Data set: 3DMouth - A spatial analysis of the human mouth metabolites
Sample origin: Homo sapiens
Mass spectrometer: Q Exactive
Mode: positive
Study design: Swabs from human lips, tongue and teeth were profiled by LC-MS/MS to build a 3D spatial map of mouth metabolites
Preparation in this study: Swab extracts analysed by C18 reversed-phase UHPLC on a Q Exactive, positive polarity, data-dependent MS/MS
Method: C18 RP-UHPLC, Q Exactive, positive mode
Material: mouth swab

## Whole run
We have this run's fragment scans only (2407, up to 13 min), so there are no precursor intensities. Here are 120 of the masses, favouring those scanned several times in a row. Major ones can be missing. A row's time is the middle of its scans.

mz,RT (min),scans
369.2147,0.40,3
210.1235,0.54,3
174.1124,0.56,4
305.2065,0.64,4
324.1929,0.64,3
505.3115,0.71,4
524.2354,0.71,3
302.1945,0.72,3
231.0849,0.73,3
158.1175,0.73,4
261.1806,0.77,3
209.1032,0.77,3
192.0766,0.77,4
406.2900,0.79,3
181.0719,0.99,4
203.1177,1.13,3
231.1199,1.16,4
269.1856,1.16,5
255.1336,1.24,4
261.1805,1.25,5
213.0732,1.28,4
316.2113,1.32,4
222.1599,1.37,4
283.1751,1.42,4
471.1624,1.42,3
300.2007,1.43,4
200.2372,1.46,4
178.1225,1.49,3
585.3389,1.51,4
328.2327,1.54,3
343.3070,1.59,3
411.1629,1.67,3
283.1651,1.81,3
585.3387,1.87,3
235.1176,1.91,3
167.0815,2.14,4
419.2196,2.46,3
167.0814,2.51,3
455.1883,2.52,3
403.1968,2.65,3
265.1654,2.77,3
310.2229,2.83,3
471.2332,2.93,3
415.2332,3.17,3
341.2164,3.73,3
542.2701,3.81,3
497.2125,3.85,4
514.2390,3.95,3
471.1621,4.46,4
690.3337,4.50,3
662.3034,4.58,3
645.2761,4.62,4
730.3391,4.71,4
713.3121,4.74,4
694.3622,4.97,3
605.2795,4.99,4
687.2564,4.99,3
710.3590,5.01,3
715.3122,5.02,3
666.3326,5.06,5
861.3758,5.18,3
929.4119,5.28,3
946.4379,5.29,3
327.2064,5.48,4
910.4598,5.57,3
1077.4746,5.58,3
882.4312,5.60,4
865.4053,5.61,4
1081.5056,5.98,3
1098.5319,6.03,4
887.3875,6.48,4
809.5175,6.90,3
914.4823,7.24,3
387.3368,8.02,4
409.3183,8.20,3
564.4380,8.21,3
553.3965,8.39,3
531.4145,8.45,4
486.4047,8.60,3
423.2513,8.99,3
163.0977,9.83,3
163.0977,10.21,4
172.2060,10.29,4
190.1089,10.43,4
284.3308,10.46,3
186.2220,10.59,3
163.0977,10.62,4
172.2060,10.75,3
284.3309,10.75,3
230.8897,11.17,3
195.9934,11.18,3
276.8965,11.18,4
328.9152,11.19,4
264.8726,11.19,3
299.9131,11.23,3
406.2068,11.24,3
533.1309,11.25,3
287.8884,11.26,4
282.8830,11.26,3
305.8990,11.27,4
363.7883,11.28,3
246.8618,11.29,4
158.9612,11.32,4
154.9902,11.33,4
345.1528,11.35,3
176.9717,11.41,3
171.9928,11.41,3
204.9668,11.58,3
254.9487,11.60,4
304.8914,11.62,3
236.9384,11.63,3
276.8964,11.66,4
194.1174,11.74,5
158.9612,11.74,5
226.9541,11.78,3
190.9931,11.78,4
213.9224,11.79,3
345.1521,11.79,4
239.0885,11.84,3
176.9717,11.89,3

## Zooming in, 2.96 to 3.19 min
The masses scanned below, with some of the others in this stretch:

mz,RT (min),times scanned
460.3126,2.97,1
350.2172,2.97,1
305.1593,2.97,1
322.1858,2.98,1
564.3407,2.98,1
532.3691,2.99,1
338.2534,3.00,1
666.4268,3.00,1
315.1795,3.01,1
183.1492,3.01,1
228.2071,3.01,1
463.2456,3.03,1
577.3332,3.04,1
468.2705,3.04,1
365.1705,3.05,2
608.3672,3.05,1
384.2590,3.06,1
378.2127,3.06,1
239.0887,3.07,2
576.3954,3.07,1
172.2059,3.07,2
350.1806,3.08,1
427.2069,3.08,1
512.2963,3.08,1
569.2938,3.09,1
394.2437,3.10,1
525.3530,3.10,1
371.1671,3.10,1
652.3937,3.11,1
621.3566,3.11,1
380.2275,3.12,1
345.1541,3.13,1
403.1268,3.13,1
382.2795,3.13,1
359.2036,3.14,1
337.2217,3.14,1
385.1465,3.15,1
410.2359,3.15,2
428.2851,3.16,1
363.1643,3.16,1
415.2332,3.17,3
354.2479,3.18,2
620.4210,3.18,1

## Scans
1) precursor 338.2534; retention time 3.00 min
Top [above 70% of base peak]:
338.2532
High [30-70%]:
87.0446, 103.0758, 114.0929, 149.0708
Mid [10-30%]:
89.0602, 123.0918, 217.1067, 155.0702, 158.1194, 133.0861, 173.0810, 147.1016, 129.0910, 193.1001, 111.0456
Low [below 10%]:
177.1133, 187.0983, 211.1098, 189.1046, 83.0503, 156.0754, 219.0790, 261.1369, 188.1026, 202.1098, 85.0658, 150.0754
Ion formula probably C16H36NO6+. A better scan would help confirm this.
Fragment ions: m/z 338.2532 C16H36NO6+ precursor | m/z 177.1133 C8H17O4+ | m/z 158.1194 C8H16NO2+ | m/z 147.1016 C7H15O3+ | m/z 133.0861 C6H13O3+ | m/z 129.0910 C7H13O2+ | m/z 111.0456 C6H7O2+ | m/z 103.0758 C5H11O2+ | m/z 89.0602 C4H9O2+ | m/z 87.0446 C4H7O2+ | m/z 85.0658 C5H9O+ | m/z 83.0503 C5H7O+

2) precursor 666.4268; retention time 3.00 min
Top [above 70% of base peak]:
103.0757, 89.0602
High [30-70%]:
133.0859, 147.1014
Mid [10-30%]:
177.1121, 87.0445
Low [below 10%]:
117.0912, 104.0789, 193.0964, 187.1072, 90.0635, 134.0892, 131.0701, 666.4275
[M+NH4]+ of C29H60O15, probably COCCOCCOCCOCCOCCOCCOCCOCCOCCOCCOCCOCCOCCOCCO.
Fragment ions: m/z 666.4275 C29H64NO15+ precursor | m/z 177.1121 C8H17O4+ | m/z 147.1014 C7H15O3+ (piece *CCOCCOCCOC) | m/z 133.0859 C6H13O3+ | m/z 131.0701 C6H11O3+ | m/z 117.0912 C6H13O2+ | m/z 103.0757 C5H11O2+ (piece *CCOCCOC) | m/z 89.0602 C4H9O2+ | m/z 87.0445 C4H7O2+
Candidates for C29H60O15 [M+NH4]+, with the chance of each: COCCOCCOCCOCCOCCOCCOCCOCCOCCOCCOCCOCCOCCOCCO 72% | none of these 28%

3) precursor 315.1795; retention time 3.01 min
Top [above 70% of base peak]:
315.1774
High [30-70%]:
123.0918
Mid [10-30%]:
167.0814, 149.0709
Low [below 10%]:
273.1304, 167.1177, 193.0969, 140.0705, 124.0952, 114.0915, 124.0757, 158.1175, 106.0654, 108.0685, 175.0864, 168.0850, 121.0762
Ion formula C14H28NaO6+; adduct and structure open. Another ion of the same compound would help confirm this.

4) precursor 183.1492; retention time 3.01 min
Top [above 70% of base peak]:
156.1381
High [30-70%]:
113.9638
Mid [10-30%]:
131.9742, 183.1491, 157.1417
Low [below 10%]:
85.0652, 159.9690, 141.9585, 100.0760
Ion C10H19N2O+, likely [M+H]+ of C10H18N2O; structure open. A better scan would help confirm this.
Fragment ions: m/z 183.1491 C10H19N2O+ precursor | m/z 156.1381 C9H18NO+ loss of HCN | m/z 85.0652 C5H9O+ loss of C5H10N2

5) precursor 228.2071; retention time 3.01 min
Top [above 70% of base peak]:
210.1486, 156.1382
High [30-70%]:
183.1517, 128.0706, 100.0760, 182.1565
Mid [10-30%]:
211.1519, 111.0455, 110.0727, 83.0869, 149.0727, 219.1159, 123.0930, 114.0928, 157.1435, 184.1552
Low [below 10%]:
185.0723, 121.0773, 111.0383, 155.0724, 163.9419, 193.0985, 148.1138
Ion formula probably C12H26N3O+. A better scan would help confirm this.

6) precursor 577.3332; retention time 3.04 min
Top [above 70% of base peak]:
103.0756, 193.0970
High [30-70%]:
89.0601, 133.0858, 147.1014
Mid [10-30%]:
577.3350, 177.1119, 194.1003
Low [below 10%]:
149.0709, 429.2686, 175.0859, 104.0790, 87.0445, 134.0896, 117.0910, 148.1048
Ion formula probably C28H45N6O7+. The call may need more than this one scan.
Fragment ions: m/z 577.3350 C28H45N6O7+ precursor | m/z 193.0970 C10H13N2O2+ | m/z 149.0709 C8H9N2O+ | m/z 147.1014 C7H15O3+ | m/z 103.0756 C5H11O2+ | m/z 87.0445 C4H7O2+

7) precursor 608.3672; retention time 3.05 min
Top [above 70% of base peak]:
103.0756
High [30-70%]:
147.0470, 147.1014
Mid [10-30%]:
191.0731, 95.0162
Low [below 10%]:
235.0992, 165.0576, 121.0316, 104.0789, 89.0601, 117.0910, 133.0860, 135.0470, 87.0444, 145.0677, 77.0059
Ion formula probably C26H58NO12S+.
Fragment ions: m/z 191.0731 C8H15O3S+ | m/z 165.0576 C6H13O3S+ | m/z 147.1014 C7H15O3+ | m/z 147.0470 C6H11O2S+ | m/z 121.0316 C4H9O2S+ | m/z 117.0910 C6H13O2+ | m/z 103.0756 C5H11O2+ | m/z 95.0162 C2H7O2S+ | m/z 89.0601 C4H9O2+

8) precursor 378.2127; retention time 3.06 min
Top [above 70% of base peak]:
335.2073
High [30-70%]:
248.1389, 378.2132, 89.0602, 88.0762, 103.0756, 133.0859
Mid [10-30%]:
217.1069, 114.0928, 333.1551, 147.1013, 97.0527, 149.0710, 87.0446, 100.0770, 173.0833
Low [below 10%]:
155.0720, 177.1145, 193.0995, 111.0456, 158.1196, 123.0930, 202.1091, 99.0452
Ion formula probably C17H32NO8+. A better scan would help confirm this.
Fragment ions: m/z 378.2132 C17H32NO8+ precursor | m/z 335.2073 C16H31O7+ loss of HNCO | m/z 333.1551 C15H25O8+ loss of C2H7N | m/z 217.1069 C10H17O5+ | m/z 177.1145 C8H17O4+ | m/z 158.1196 C8H16NO2+ | m/z 147.1013 C7H15O3+ | m/z 133.0859 C6H13O3+ | m/z 114.0928 C6H12NO+ | m/z 111.0456 C6H7O2+ | m/z 103.0756 C5H11O2+ | m/z 100.0770 C5H10NO+ | m/z 89.0602 C4H9O2+ | m/z 88.0762 C4H10NO+ | m/z 87.0446 C4H7O2+

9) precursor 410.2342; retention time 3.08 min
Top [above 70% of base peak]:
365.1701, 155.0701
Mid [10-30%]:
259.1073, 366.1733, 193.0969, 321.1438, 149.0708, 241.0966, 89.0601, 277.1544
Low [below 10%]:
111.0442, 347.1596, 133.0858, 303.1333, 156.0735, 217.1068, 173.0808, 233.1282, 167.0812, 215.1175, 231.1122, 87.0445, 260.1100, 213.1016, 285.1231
Ion formula probably C20H32N3O6+.
Fragment ions: m/z 365.1701 C18H25N2O6+ loss of C2H7N | m/z 347.1596 C18H23N2O5+ | m/z 321.1438 C16H21N2O5+ loss of C4H11NO | m/z 277.1544 C15H21N2O3+ | m/z 233.1282 C13H17N2O2+ | m/z 231.1122 C13H15N2O2+ | m/z 217.1068 C10H17O5+ | m/z 215.1175 C13H15N2O+ | m/z 193.0969 C10H13N2O2+ | m/z 167.0812 C8H11N2O2+ | m/z 149.0708 C8H9N2O+ | m/z 133.0858 C6H13O3+ | m/z 111.0442 C6H7O2+ | m/z 89.0601 C4H9O2+ | m/z 87.0445 C4H7O2+

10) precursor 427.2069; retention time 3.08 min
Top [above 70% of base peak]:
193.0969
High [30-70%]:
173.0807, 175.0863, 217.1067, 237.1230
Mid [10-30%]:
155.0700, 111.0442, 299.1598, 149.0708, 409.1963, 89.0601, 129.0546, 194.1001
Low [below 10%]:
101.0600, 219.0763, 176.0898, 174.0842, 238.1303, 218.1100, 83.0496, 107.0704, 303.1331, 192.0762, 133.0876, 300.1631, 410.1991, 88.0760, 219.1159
Ion C20H31N2O8+, likely [M+H]+ of C20H30N2O8; structure open.
Fragment ions: m/z 409.1963 C20H29N2O7+ loss of H2O | m/z 299.1598 C14H23N2O5+ | m/z 238.1303 C9H20NO6+ | m/z 237.1230 C12H17N2O3+ | m/z 219.0763 C11H11N2O3+ | m/z 217.1067 C10H17O5+ | m/z 193.0969 C10H13N2O2+ | m/z 175.0863 C10H11N2O+ | m/z 149.0708 C8H9N2O+ | m/z 129.0546 C6H9O3+ | m/z 111.0442 C6H7O2+ | m/z 107.0704 C4H11O3+ | m/z 101.0600 C5H9O2+ | m/z 89.0601 C4H9O2+ | m/z 83.0496 C5H7O+

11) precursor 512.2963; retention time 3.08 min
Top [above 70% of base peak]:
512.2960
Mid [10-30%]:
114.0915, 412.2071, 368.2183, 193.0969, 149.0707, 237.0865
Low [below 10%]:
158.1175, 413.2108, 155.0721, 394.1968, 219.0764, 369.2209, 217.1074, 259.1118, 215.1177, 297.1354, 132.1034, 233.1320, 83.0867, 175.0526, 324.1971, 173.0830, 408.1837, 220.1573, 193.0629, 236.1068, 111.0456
Small ions: 83.0867 C6H11+. No formula scored well. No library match.

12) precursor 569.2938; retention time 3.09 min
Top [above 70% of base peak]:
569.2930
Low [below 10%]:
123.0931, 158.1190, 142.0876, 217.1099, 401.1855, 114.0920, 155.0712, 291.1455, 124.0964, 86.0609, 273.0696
Ion formula probably C24H50NaO11S+. Another ion of the same compound would help confirm this.

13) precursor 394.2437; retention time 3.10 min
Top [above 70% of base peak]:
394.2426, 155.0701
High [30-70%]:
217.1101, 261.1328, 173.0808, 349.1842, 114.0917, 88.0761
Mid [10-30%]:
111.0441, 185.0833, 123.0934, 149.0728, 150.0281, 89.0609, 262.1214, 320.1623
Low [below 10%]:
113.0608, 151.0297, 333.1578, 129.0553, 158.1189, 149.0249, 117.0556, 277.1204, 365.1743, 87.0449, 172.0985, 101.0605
Ion C18H36NO8+, likely [M+H]+ of C18H35NO8; structure open.
Fragment ions: m/z 394.2426 C18H36NO8+ precursor | m/z 349.1842 C16H29O8+ loss of C2H7N | m/z 261.1328 C12H21O6+ | m/z 217.1101 C10H17O5+ | m/z 185.0833 C9H13O4+ | m/z 172.0985 C8H14NO3+ | m/z 158.1189 C8H16NO2+ | m/z 149.0249 C8H5O3+ | m/z 129.0553 C6H9O3+ | m/z 117.0556 C5H9O3+ | m/z 114.0917 C6H12NO+ | m/z 113.0608 C6H9O2+ | m/z 111.0441 C6H7O2+ | m/z 101.0605 C5H9O2+ | m/z 89.0609 C4H9O2+ | m/z 88.0761 C4H10NO+ | m/z 87.0449 C4H7O2+

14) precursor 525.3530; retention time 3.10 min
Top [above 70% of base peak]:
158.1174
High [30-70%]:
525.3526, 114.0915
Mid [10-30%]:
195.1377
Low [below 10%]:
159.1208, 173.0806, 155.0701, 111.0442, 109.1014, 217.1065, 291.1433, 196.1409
Ion formula probably C28H49N2O7+.
Fragment ions: m/z 525.3526 C28H49N2O7+ precursor | m/z 195.1377 C12H19O2+ | m/z 158.1174 C8H16NO2+ | m/z 114.0915 C6H12NO+ | m/z 111.0442 C6H7O2+

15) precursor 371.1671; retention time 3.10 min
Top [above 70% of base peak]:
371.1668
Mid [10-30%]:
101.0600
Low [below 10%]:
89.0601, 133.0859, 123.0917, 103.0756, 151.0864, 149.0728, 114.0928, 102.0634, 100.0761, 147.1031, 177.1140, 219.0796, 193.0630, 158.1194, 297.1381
Ion C16H28NaO8+, likely [M+Na]+ of C16H28O8; structure open. Another ion of the same compound would help confirm this.
Fragment ions: m/z 371.1668 C16H28NaO8+ precursor | m/z 177.1140 C8H17O4+ | m/z 147.1031 C7H15O3+ | m/z 133.0859 C6H13O3+ | m/z 103.0756 C5H11O2+ | m/z 101.0600 C5H9O2+ | m/z 89.0601 C4H9O2+

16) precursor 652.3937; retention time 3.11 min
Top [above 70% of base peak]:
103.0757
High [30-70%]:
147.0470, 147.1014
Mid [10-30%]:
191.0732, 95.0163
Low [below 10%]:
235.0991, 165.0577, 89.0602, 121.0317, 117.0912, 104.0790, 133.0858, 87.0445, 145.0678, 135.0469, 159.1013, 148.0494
Ion formula probably C28H62NO13S+.
Fragment ions: m/z 191.0732 C8H15O3S+ | m/z 165.0577 C6H13O3S+ | m/z 147.1014 C7H15O3+ | m/z 147.0470 C6H11O2S+ | m/z 133.0858 C6H13O3+ | m/z 121.0317 C4H9O2S+ | m/z 117.0912 C6H13O2+ | m/z 103.0757 C5H11O2+ | m/z 95.0163 C2H7O2S+ | m/z 89.0602 C4H9O2+ | m/z 87.0445 C4H7O2+

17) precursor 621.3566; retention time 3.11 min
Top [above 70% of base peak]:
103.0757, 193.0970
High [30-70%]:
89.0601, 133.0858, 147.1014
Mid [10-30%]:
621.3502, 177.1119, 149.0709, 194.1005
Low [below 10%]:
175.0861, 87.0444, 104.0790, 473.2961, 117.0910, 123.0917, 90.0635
Small ions: 89.0601 C4H9O2+, 87.0444 C4H7O2+. No formula scored well. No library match.

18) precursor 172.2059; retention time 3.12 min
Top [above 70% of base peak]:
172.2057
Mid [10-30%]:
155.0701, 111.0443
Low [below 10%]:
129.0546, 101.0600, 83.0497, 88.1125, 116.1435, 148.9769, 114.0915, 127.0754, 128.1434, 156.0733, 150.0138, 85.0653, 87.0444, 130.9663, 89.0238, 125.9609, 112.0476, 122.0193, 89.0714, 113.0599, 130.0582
Ion formula probably C11H26N+. The call may need more than this one scan.

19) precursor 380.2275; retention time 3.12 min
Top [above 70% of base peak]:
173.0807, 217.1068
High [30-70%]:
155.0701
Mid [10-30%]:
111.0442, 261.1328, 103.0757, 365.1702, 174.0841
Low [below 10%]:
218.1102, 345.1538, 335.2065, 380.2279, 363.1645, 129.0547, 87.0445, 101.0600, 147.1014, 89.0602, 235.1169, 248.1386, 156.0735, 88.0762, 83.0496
Ion formula probably C17H34NO8+.
Fragment ions: m/z 380.2279 C17H34NO8+ precursor | m/z 335.2065 C16H31O7+ loss of CH3NO | m/z 261.1328 C12H21O6+ | m/z 235.1169 C10H19O6+ | m/z 217.1068 C10H17O5+ | m/z 147.1014 C7H15O3+ | m/z 129.0547 C6H9O3+ | m/z 111.0442 C6H7O2+ | m/z 103.0757 C5H11O2+ | m/z 101.0600 C5H9O2+ | m/z 89.0602 C4H9O2+ | m/z 87.0445 C4H7O2+

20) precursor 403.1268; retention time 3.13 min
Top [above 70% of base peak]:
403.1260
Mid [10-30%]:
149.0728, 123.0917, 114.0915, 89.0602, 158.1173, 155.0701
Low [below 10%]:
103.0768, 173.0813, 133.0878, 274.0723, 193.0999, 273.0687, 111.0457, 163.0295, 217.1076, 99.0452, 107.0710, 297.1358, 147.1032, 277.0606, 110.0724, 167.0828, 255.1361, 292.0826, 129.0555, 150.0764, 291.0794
Ion C18H24KN2O6+, likely [M+K]+ of C18H24N2O6; structure open. Another ion of the same compound would help confirm this.
Fragment ions: m/z 403.1260 C18H24KN2O6+ precursor | m/z 292.0826 C14H14NO6+ | m/z 291.0794 C17H16KO2+ | m/z 277.0606 C11H14KN2O4+ | m/z 273.0687 C17H14KO+ | m/z 217.1076 C10H17O5+ | m/z 193.0999 C10H18KO+ | m/z 158.1173 C8H16NO2+ | m/z 147.1032 C7H15O3+ | m/z 133.0878 C6H13O3+ | m/z 129.0555 C6H9O3+ | m/z 123.0917 C7H11N2+ | m/z 114.0915 C6H12NO+ | m/z 111.0457 C6H7O2+ | m/z 107.0710 C4H11O3+ | m/z 103.0768 C5H11O2+ | m/z 99.0452 C5H7O2+ | m/z 89.0602 C4H9O2+

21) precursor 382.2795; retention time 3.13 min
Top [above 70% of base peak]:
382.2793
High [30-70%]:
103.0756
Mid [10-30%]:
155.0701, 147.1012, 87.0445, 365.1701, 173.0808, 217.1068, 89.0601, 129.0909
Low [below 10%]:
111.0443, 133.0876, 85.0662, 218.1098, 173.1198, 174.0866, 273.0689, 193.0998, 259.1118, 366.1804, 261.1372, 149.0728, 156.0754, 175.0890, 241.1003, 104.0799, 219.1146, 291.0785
Small ions: 89.0601 C4H9O2+, 87.0445 C4H7O2+. Formula candidates: C18H40NO7+, score 0.27. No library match.

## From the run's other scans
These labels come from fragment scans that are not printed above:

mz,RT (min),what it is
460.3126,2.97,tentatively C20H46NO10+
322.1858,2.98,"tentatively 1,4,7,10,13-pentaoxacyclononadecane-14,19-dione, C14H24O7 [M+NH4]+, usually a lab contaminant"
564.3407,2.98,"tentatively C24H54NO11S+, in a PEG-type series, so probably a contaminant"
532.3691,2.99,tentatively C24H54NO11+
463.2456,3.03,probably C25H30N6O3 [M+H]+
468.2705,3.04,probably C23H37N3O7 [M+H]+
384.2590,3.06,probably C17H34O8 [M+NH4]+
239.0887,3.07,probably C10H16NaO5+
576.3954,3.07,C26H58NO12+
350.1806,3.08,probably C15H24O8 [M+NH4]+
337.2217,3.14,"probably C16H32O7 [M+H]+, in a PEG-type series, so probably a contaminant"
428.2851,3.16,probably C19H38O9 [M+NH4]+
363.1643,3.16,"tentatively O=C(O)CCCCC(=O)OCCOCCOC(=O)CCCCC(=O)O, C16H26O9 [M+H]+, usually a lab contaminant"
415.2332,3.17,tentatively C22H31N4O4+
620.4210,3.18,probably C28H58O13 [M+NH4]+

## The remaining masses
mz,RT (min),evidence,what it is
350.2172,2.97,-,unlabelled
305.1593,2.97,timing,"probably [M+H]+ of the molecule that gives 322.1858 (C14H24O7), usually a lab contaminant"
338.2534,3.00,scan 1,"tentatively C16H36NO6+, in a PEG-type series, so probably a contaminant"
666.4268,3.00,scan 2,"likely COCCOCCOCCOCCOCCOCCOCCOCCOCCOCCOCCOCCOCCOCCO, C29H60O15 [M+NH4]+, usually a lab contaminant"
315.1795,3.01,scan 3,probably C14H28NaO6+
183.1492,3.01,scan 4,probably C10H18N2O [M+H]+
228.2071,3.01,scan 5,tentatively C12H26N3O+
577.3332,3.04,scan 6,tentatively C28H45N6O7+
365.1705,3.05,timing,probably [M+H]+ of the molecule that gives 403.1268 (C18H24N2O6)
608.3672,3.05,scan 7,"tentatively C26H58NO12S+, in a PEG-type series, so probably a contaminant"
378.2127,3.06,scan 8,tentatively C17H32NO8+
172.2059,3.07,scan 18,tentatively C11H26N+
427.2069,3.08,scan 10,probably C20H30N2O8 [M+H]+
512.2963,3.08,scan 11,unlabelled
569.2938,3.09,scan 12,tentatively C24H50NaO11S+
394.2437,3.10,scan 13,probably C18H35NO8 [M+H]+
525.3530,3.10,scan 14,tentatively C28H49N2O7+
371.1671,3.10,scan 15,probably C16H28O8 [M+Na]+
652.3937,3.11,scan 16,"tentatively C28H62NO13S+, in a PEG-type series, so probably a contaminant"
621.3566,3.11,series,"probably a PEG-type polymer or detergent, in a series 44.026 Da apart in neutral mass"
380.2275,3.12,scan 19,tentatively C17H34NO8+
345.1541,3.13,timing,"probably [M+H-H2O]+ of the molecule that gives 363.1643 (tentatively O=C(O)CCCCC(=O)OCCOCCOC(=O)CCCCC(=O)O), usually a lab contaminant"
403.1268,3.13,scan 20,probably C18H24N2O6 [M+K]+
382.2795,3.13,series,"probably a PEG-type polymer or detergent, in a series 44.026 Da apart in neutral mass"
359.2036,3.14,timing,"probably [M+Na]+ of the molecule that gives 337.2217 (C16H32O7), in a PEG-type series, so probably a contaminant"
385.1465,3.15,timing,"probably [M+Na]+ of the molecule that gives 363.1643 (tentatively O=C(O)CCCCC(=O)OCCOCCOC(=O)CCCCC(=O)O), usually a lab contaminant"
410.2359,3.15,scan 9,tentatively C20H32N3O6+
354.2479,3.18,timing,"probably [M+NH4]+ of the molecule that gives 337.2217 (C16H32O7), in a PEG-type series, so probably a contaminant"

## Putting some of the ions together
- At 2.98 min, 2 masses probably come from one molecule, tentatively 1,4,7,10,13-pentaoxacyclononadecane-14,19-dione (C14H24O7), usually a lab contaminant: 322.1858 [M+NH4]+ and 305.1593 [M+H]+.
- At 3.13 min, 2 masses probably come from one molecule, C18H24N2O6: 403.1268 [M+K]+ and 365.1705 [M+H]+.
- At 3.14 min, 3 masses probably come from one molecule, C16H32O7, in a PEG-type series, so probably a contaminant: 337.2217 [M+H]+, 359.2036 [M+Na]+ and 354.2479 [M+NH4]+.
- At 3.16 min, 3 masses probably come from one molecule, tentatively O=C(O)CCCCC(=O)OCCOCCOC(=O)CCCCC(=O)O (C16H26O9), usually a lab contaminant: 363.1643 [M+H]+, 385.1465 [M+Na]+ and 345.1541 [M+H-H2O]+.